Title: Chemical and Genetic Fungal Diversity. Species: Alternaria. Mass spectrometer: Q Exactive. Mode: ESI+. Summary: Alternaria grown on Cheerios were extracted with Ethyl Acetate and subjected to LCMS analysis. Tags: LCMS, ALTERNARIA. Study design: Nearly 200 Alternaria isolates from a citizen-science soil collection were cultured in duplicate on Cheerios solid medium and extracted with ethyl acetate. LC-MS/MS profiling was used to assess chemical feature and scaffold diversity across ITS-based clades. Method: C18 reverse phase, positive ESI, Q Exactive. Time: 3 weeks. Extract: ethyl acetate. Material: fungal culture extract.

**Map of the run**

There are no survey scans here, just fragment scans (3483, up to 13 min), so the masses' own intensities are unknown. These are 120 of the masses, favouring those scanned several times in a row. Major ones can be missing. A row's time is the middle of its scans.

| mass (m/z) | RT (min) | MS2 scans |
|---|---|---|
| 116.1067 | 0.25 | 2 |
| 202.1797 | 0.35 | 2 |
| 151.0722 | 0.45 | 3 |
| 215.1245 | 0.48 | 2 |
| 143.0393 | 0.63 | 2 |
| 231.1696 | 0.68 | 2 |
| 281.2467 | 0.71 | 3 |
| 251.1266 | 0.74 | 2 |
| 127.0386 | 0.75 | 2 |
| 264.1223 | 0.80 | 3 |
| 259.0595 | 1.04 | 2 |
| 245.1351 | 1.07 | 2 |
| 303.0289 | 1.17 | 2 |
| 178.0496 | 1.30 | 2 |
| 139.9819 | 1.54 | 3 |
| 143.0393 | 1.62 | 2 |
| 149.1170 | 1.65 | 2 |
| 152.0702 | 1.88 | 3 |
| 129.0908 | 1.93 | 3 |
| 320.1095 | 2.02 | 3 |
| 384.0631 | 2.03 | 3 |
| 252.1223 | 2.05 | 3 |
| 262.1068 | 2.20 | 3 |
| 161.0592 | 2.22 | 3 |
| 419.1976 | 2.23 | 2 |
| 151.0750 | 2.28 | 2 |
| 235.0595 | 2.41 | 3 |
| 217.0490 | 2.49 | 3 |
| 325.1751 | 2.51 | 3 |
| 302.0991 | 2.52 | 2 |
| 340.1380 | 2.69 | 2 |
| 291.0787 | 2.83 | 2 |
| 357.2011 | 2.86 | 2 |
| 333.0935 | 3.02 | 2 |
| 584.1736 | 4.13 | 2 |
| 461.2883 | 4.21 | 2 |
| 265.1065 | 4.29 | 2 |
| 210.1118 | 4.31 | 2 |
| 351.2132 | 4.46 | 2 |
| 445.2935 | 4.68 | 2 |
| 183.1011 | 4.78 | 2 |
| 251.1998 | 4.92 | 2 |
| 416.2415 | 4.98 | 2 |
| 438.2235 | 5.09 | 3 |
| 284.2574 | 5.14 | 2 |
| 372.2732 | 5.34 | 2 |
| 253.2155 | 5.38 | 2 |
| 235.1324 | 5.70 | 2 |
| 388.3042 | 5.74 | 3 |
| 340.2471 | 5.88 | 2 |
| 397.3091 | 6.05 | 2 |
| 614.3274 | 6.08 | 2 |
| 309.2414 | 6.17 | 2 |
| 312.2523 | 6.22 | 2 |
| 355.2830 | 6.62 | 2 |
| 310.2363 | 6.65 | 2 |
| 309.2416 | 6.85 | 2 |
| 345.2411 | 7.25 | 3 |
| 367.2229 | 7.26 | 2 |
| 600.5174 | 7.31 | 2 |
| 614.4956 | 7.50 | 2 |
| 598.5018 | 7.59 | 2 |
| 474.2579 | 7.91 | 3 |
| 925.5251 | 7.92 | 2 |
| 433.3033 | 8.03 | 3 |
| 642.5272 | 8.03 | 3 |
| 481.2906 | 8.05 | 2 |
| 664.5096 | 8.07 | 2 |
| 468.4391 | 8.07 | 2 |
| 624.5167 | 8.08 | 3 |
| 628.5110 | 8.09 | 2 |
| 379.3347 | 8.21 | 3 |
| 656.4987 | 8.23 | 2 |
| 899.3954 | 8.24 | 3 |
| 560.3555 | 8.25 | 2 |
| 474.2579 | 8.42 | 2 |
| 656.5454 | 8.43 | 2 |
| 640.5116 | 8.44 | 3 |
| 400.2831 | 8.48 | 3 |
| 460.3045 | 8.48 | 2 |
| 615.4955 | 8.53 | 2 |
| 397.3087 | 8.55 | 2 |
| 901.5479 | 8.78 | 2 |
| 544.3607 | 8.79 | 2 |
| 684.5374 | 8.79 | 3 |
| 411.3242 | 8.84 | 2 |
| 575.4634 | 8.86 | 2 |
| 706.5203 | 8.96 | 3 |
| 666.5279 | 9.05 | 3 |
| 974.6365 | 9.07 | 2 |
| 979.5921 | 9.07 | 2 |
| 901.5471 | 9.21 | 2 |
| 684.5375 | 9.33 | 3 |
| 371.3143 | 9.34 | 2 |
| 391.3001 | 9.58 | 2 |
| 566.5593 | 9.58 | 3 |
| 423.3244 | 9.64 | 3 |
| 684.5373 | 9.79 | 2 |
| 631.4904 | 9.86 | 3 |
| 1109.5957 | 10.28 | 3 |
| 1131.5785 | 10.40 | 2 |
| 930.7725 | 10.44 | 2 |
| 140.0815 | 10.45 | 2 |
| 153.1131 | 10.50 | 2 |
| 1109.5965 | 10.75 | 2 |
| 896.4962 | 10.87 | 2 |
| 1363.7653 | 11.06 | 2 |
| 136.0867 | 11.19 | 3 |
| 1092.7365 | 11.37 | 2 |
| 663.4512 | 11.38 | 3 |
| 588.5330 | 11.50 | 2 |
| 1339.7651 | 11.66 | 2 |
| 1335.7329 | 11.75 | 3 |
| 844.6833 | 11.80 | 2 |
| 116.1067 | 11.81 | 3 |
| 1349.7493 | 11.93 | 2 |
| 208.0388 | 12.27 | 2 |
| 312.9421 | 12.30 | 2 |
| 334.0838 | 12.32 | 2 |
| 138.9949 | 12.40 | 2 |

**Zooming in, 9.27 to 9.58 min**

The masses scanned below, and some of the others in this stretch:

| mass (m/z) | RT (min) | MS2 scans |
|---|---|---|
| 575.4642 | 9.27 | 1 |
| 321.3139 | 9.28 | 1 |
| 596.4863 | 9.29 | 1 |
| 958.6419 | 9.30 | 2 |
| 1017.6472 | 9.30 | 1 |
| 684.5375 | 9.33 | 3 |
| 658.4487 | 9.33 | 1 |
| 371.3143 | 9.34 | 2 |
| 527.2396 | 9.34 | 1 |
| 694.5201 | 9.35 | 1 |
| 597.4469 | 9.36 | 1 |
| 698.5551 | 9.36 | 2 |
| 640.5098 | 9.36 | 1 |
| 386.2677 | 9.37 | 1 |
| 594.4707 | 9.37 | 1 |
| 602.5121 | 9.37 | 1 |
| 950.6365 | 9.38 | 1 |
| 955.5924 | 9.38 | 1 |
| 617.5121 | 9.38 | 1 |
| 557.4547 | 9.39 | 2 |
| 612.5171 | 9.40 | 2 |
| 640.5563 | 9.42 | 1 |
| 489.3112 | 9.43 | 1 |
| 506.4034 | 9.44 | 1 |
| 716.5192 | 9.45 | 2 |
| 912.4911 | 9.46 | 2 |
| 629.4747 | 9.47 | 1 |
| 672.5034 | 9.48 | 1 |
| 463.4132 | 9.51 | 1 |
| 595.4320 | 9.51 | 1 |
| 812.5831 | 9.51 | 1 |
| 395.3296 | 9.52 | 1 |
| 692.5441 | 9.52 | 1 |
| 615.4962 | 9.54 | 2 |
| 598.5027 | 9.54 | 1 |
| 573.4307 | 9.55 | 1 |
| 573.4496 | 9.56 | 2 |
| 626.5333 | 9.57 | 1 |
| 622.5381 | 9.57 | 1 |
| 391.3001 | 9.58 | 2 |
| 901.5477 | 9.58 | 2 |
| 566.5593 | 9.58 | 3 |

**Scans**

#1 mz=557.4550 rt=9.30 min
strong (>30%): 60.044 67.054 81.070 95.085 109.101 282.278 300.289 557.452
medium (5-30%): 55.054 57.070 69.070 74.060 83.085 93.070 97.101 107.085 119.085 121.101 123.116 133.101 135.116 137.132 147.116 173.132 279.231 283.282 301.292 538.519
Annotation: Composition C36H61O4+; not identified further. A better scan would help confirm this.
Peak assignments: 557.452: precursor; 279.231: C18H31O2+; 173.132: C13H17+; 147.116: C11H15+; 137.132: C10H17+; 135.116: C10H15+; 133.101: C10H13+; 123.116: C9H15+; 119.085: C9H11+; 109.101: C8H13+; 107.085: C8H11+; 97.101: C7H13+; 95.085: C7H11+; 93.070: C7H9+; 83.085: C6H11+; 81.070: C6H9+; 69.070: C5H9+; 67.054: C5H7+; 57.070: C4H9+; 55.054: C4H7+

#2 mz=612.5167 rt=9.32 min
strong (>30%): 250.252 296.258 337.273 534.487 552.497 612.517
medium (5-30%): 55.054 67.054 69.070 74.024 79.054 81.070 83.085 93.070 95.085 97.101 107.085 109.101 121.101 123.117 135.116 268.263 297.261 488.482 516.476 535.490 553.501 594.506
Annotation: Tentative composition C36H70NO6+. A better scan would help confirm this.
Peak assignments: 612.517: precursor; 594.506: C36H68NO5+; 552.497: C34H66NO4+; 534.487: C34H64NO3+; 516.476: C34H62NO2+; 488.482: C33H62NO+; 337.273: C21H37O3+; 296.258: C18H34NO2+; 268.263: C17H34NO+; 250.252: C17H32N+; 135.116: C10H15+; 123.117: C9H15+; 109.101: C8H13+; 107.085: C8H11+; 97.101: C7H13+; 95.085: C7H11+; 93.070: C7H9+; 83.085: C6H11+; 81.070: C6H9+; 79.054: C6H7+; 69.070: C5H9+; 67.054: C5H7+; 55.054: C4H7+

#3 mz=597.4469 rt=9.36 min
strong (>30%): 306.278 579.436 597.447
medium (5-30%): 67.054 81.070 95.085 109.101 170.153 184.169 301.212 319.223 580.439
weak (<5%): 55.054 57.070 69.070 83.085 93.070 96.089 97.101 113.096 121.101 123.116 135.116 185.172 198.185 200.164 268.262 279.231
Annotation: C36H62NaO5+; most likely C36H62O5 as [M+Na]+. No structure assigned. A better scan would help confirm this.
Peak assignments: 597.447: precursor; 579.436: C36H60NaO4+; 319.223: C18H32NaO3+; 301.212: C18H30NaO2+; 279.231: C18H31O2+; 135.116: C10H15+; 123.116: C9H15+; 109.101: C8H13+; 97.101: C7H13+; 95.085: C7H11+; 93.070: C7H9+; 83.085: C6H11+; 81.070: C6H9+; 69.070: C5H9+; 67.054: C5H7+; 57.070: C4H9+

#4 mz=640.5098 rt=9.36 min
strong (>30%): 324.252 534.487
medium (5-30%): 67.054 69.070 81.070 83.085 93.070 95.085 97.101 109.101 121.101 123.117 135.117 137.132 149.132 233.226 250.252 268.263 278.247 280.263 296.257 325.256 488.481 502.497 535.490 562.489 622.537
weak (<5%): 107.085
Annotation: Tentative composition C37H70NO7+. A better scan would help confirm this.
Peak assignments: 534.487: C34H64NO3+; 502.497: C34H64NO+; 488.481: C33H62NO+; 324.252: C19H34NO3+; 296.257: C18H34NO2+; 280.263: C18H34NO+; 278.247: C18H32NO+; 268.263: C17H34NO+; 250.252: C17H32N+; 233.226: C17H29+; 149.132: C11H17+; 137.132: C10H17+; 135.117: C10H15+; 123.117: C9H15+; 109.101: C8H13+; 107.085: C8H11+; 97.101: C7H13+; 95.085: C7H11+; 93.070: C7H9+; 83.085: C6H11+; 81.070: C6H9+; 69.070: C5H9+; 67.054: C5H7+

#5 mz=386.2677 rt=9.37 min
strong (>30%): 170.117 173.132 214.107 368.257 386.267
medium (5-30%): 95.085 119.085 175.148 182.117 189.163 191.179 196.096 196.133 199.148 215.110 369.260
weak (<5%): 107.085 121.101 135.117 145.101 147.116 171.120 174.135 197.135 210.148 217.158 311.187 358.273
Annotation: C24H36NO3+; most likely C24H35NO3 as [M+H]+. No structure assigned.
Peak assignments: 386.267: precursor; 368.257: C24H34NO2+; 358.273: C23H36NO2+; 217.158: C15H21O+; 199.148: C15H19+; 196.133: C11H18NO2+; 196.096: C10H14NO3+; 191.179: C14H23+; 189.163: C14H21+; 182.117: C10H16NO2+; 175.148: C13H19+; 173.132: C13H17+; 170.117: C9H16NO2+; 119.085: C9H11+; 95.085: C7H11+

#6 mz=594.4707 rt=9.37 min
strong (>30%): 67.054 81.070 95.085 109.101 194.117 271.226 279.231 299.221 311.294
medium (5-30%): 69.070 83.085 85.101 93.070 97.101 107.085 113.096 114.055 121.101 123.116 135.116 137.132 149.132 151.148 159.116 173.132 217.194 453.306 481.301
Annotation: Level 4: C35H64NO6+.
Peak assignments: 453.306: C25H43NO6+•; 311.294: C20H39O2+; 299.221: C17H31O4+; 279.231: C18H31O2+; 271.226: C16H31O3+; 217.194: C16H25+; 194.117: C11H16NO2+; 173.132: C13H17+; 159.116: C12H15+; 151.148: C11H19+; 149.132: C11H17+; 137.132: C10H17+; 135.116: C10H15+; 123.116: C9H15+; 113.096: C7H13O+; 109.101: C8H13+; 107.085: C8H11+; 97.101: C7H13+; 95.085: C7H11+; 93.070: C7H9+; 85.101: C6H13+; 83.085: C6H11+; 81.070: C6H9+; 69.070: C5H9+; 67.054: C5H7+

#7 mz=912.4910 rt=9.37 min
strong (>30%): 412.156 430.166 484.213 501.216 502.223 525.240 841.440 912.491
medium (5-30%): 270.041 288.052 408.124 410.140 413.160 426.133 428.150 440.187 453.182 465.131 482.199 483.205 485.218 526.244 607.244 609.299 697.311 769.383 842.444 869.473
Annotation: No confident formula. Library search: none.

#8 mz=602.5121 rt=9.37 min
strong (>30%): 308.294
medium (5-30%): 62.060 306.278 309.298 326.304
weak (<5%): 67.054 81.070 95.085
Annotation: Tentative composition C38H68NO4+.
Peak assignments: 326.304: C20H40NO2+; 308.294: C20H38NO+; 306.278: C20H36NO+; 62.060: C2H8NO+

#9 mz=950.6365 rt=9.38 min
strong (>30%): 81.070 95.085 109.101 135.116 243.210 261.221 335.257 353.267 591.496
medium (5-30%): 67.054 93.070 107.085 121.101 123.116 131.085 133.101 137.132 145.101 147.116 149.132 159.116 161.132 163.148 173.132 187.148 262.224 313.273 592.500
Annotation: Low-mass fragments fit 173.132 C13H17+, 163.148 C12H19+, 161.132 C12H17+, 159.116 C12H15+, 149.132 C11H17+, 147.116 C11H15+, 145.101 C11H13+, 137.132 C10H17+, 135.116 C10H15+, 133.101 C10H13+, 131.085 C10H11+, 123.116 C9H15+, 109.101 C8H13+, 107.085 C8H11+, 95.085 C7H11+, 93.070 C7H9+, 81.070 C6H9+, 67.054 C5H7+. No confident formula. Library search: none.

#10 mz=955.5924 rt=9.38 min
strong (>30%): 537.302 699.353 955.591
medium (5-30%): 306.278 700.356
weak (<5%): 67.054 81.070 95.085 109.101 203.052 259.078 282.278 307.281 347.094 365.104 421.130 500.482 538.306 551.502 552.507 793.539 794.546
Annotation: Tentative composition C49H88NaO16+.
Peak assignments: 955.591: precursor; 793.539: C43H78NaO11+; 699.353: C33H56NaO14+; 551.502: C35H67O4+; 537.302: C27H46NaO9+; 421.130: C15H26NaO12+; 365.104: C12H22NaO11+; 347.094: C12H20NaO10+; 95.085: C7H11+

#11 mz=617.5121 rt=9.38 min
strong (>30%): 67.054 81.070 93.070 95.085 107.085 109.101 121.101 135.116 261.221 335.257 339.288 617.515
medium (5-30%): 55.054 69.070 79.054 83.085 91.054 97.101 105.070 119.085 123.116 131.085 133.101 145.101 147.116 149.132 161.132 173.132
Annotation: Tentative composition C39H69O5+.
Peak assignments: 617.515: precursor; 339.288: C21H39O3+; 335.257: C21H35O3+; 261.221: C18H29O+; 173.132: C13H17+; 161.132: C12H17+; 149.132: C11H17+; 147.116: C11H15+; 145.101: C11H13+; 135.116: C10H15+; 133.101: C10H13+; 131.085: C10H11+; 123.116: C9H15+; 119.085: C9H11+; 109.101: C8H13+; 107.085: C8H11+; 105.070: C8H9+; 97.101: C7H13+; 95.085: C7H11+; 93.070: C7H9+; 91.054: C7H7+; 83.085: C6H11+; 81.070: C6H9+; 79.054: C6H7+; 69.070: C5H9+; 67.054: C5H7+; 55.054: C4H7+

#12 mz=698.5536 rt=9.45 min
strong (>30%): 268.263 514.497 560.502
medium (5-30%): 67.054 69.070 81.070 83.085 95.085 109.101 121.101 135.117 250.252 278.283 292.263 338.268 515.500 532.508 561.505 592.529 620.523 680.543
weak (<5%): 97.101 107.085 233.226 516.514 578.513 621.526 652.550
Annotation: C40H76NO8+; most likely C40H75NO8 as [M+H]+. No structure assigned.
Peak assignments: 680.543: C40H74NO7+; 652.550: C39H74NO6+; 620.523: C38H70NO5+; 592.529: C37H70NO4+; 578.513: C36H68NO4+; 560.502: C36H66NO3+; 532.508: C35H66NO2+; 516.514: C35H66NO+; 514.497: C35H64NO+; 338.268: C20H36NO3+; 292.263: C19H34NO+; 278.283: C19H36N+; 268.263: C17H34NO+; 250.252: C17H32N+; 233.226: C17H29+; 135.117: C10H15+; 109.101: C8H13+; 107.085: C8H11+; 97.101: C7H13+; 95.085: C7H11+; 83.085: C6H11+; 81.070: C6H9+; 69.070: C5H9+; 67.054: C5H7+

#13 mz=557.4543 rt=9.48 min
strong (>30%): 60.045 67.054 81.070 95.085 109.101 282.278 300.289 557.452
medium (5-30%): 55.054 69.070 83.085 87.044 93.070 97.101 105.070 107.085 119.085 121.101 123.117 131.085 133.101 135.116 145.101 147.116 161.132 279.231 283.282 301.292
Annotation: Composition C36H61O4+; not identified further. A better scan would help confirm this.
Peak assignments: 557.452: precursor; 279.231: C18H31O2+; 161.132: C12H17+; 147.116: C11H15+; 145.101: C11H13+; 135.116: C10H15+; 133.101: C10H13+; 131.085: C10H11+; 123.117: C9H15+; 119.085: C9H11+; 109.101: C8H13+; 107.085: C8H11+; 105.070: C8H9+; 97.101: C7H13+; 95.085: C7H11+; 93.070: C7H9+; 87.044: C4H7O2+; 83.085: C6H11+; 81.070: C6H9+; 69.070: C5H9+; 67.054: C5H7+; 55.054: C4H7+

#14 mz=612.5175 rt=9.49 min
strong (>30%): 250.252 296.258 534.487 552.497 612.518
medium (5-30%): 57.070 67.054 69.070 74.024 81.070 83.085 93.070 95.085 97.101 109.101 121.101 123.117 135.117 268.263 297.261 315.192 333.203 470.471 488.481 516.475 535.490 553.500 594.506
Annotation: Tentative composition C36H70NO6+. A better scan would help confirm this.
Peak assignments: 612.518: precursor; 594.506: C36H68NO5+; 552.497: C34H66NO4+; 534.487: C34H64NO3+; 516.475: C34H62NO2+; 488.481: C33H62NO+; 470.471: C33H60N+; 296.258: C18H34NO2+; 268.263: C17H34NO+; 250.252: C17H32N+; 135.117: C10H15+; 123.117: C9H15+; 109.101: C8H13+; 97.101: C7H13+; 95.085: C7H11+; 93.070: C7H9+; 83.085: C6H11+; 81.070: C6H9+; 69.070: C5H9+; 67.054: C5H7+; 57.070: C4H9+

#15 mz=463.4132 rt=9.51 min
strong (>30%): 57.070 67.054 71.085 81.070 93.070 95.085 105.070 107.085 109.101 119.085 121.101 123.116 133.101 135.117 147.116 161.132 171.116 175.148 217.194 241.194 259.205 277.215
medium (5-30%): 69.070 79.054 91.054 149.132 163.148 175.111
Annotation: Tentative composition C30H55O3+.
Peak assignments: 277.215: C18H29O2+; 241.194: C18H25+; 217.194: C16H25+; 175.148: C13H19+; 175.111: C12H15O+; 171.116: C13H15+; 163.148: C12H19+; 161.132: C12H17+; 149.132: C11H17+; 147.116: C11H15+; 135.117: C10H15+; 133.101: C10H13+; 123.116: C9H15+; 119.085: C9H11+; 109.101: C8H13+; 107.085: C8H11+; 105.070: C8H9+; 95.085: C7H11+; 93.070: C7H9+; 91.054: C7H7+; 81.070: C6H9+; 79.054: C6H7+; 71.085: C5H11+; 69.070: C5H9+; 67.054: C5H7+; 57.070: C4H9+

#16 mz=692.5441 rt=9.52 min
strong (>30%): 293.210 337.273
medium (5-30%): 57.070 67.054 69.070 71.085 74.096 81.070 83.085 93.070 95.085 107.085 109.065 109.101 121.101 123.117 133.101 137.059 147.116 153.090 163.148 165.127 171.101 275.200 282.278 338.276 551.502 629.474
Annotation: Tentative composition C41H74NO7+.
Peak assignments: 629.474: C39H65O6+; 551.502: C35H67O4+; 337.273: C21H37O3+; 293.210: C18H29O3+; 282.278: C18H36NO+; 275.200: C18H27O2+; 171.101: C9H15O3+; 165.127: C11H17O+; 163.148: C12H19+; 153.090: C9H13O2+; 147.116: C11H15+; 137.059: C8H9O2+; 133.101: C10H13+; 123.117: C9H15+; 109.101: C8H13+; 109.065: C7H9O+; 107.085: C8H11+; 95.085: C7H11+; 93.070: C7H9+; 83.085: C6H11+; 81.070: C6H9+; 71.085: C5H11+; 69.070: C5H9+; 67.054: C5H7+; 57.070: C4H9+

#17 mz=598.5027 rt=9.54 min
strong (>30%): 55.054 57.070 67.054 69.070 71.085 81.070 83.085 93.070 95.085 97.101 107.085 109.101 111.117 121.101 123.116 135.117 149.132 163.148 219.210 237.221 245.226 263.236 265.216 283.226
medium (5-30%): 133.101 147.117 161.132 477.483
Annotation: Tentative composition C35H68NO6+.
Peak assignments: 283.226: C17H31O3+; 265.216: C17H29O2+; 263.236: C18H31O+; 245.226: C18H29+; 237.221: C16H29O+; 219.210: C16H27+; 163.148: C12H19+; 161.132: C12H17+; 149.132: C11H17+; 147.117: C11H15+; 135.117: C10H15+; 133.101: C10H13+; 123.116: C9H15+; 111.117: C8H15+; 109.101: C8H13+; 107.085: C8H11+; 97.101: C7H13+; 95.085: C7H11+; 93.070: C7H9+; 83.085: C6H11+; 81.070: C6H9+; 71.085: C5H11+; 69.070: C5H9+; 67.054: C5H7+; 57.070: C4H9+; 55.054: C4H7+

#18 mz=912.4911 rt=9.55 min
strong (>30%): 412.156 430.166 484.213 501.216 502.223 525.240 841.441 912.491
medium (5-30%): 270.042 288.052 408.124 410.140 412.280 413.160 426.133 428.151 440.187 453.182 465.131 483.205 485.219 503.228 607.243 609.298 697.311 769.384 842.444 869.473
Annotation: No confident formula. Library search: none.

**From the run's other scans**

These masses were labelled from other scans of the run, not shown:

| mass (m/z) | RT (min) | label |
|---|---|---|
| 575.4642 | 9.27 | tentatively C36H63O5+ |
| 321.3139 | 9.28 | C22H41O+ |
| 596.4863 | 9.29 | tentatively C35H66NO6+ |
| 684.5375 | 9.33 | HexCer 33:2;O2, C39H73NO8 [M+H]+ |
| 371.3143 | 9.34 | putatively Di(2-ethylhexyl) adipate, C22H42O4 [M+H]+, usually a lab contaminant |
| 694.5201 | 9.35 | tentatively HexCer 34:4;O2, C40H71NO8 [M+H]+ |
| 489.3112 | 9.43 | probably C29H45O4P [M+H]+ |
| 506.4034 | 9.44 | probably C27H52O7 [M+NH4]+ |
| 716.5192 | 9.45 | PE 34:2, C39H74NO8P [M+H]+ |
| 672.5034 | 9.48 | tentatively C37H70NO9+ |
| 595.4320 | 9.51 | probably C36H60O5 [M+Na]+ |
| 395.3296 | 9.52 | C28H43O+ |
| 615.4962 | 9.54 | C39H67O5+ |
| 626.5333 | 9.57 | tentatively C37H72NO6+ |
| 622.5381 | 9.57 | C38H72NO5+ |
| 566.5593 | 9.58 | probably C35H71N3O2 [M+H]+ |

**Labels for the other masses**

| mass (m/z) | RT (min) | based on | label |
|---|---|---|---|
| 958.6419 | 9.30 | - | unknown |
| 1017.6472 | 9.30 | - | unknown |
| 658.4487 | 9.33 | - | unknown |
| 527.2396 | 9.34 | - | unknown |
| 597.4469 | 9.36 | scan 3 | probably C36H62O5 [M+Na]+ |
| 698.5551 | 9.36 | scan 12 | probably C40H75NO8 [M+H]+ |
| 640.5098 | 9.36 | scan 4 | tentatively C37H70NO7+ |
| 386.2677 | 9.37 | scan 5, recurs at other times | probably C24H35NO3 [M+H]+ (perhaps background, or a peak's tail) |
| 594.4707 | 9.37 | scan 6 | C35H64NO6+ |
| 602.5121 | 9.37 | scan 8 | tentatively C38H68NO4+ |
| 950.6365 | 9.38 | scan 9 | unknown |
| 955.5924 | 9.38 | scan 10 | tentatively C49H88NaO16+ |
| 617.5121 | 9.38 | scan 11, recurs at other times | tentatively C39H69O5+ (perhaps background, or a peak's tail) |
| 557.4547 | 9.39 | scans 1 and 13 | probably C36H61O4+ |
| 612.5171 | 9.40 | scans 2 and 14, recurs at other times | tentatively C36H70NO6+ (perhaps background, or a peak's tail) |
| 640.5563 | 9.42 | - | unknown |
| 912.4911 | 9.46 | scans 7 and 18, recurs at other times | unknown (perhaps background, or a peak's tail) |
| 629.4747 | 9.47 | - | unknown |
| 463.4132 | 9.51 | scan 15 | tentatively C30H55O3+ |
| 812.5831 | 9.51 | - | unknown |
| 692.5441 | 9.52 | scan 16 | tentatively C41H74NO7+ |
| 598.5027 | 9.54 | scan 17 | tentatively C35H68NO6+ |
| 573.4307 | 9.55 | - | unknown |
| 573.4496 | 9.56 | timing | probably [M+H]+ of the molecule that gives 595.4320 (C36H60O5) |
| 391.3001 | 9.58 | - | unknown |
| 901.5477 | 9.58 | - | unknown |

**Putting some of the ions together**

- At 9.51 min, 2 masses probably come from one molecule, C36H60O5: 595.4320 [M+Na]+ and 573.4496 [M+H]+.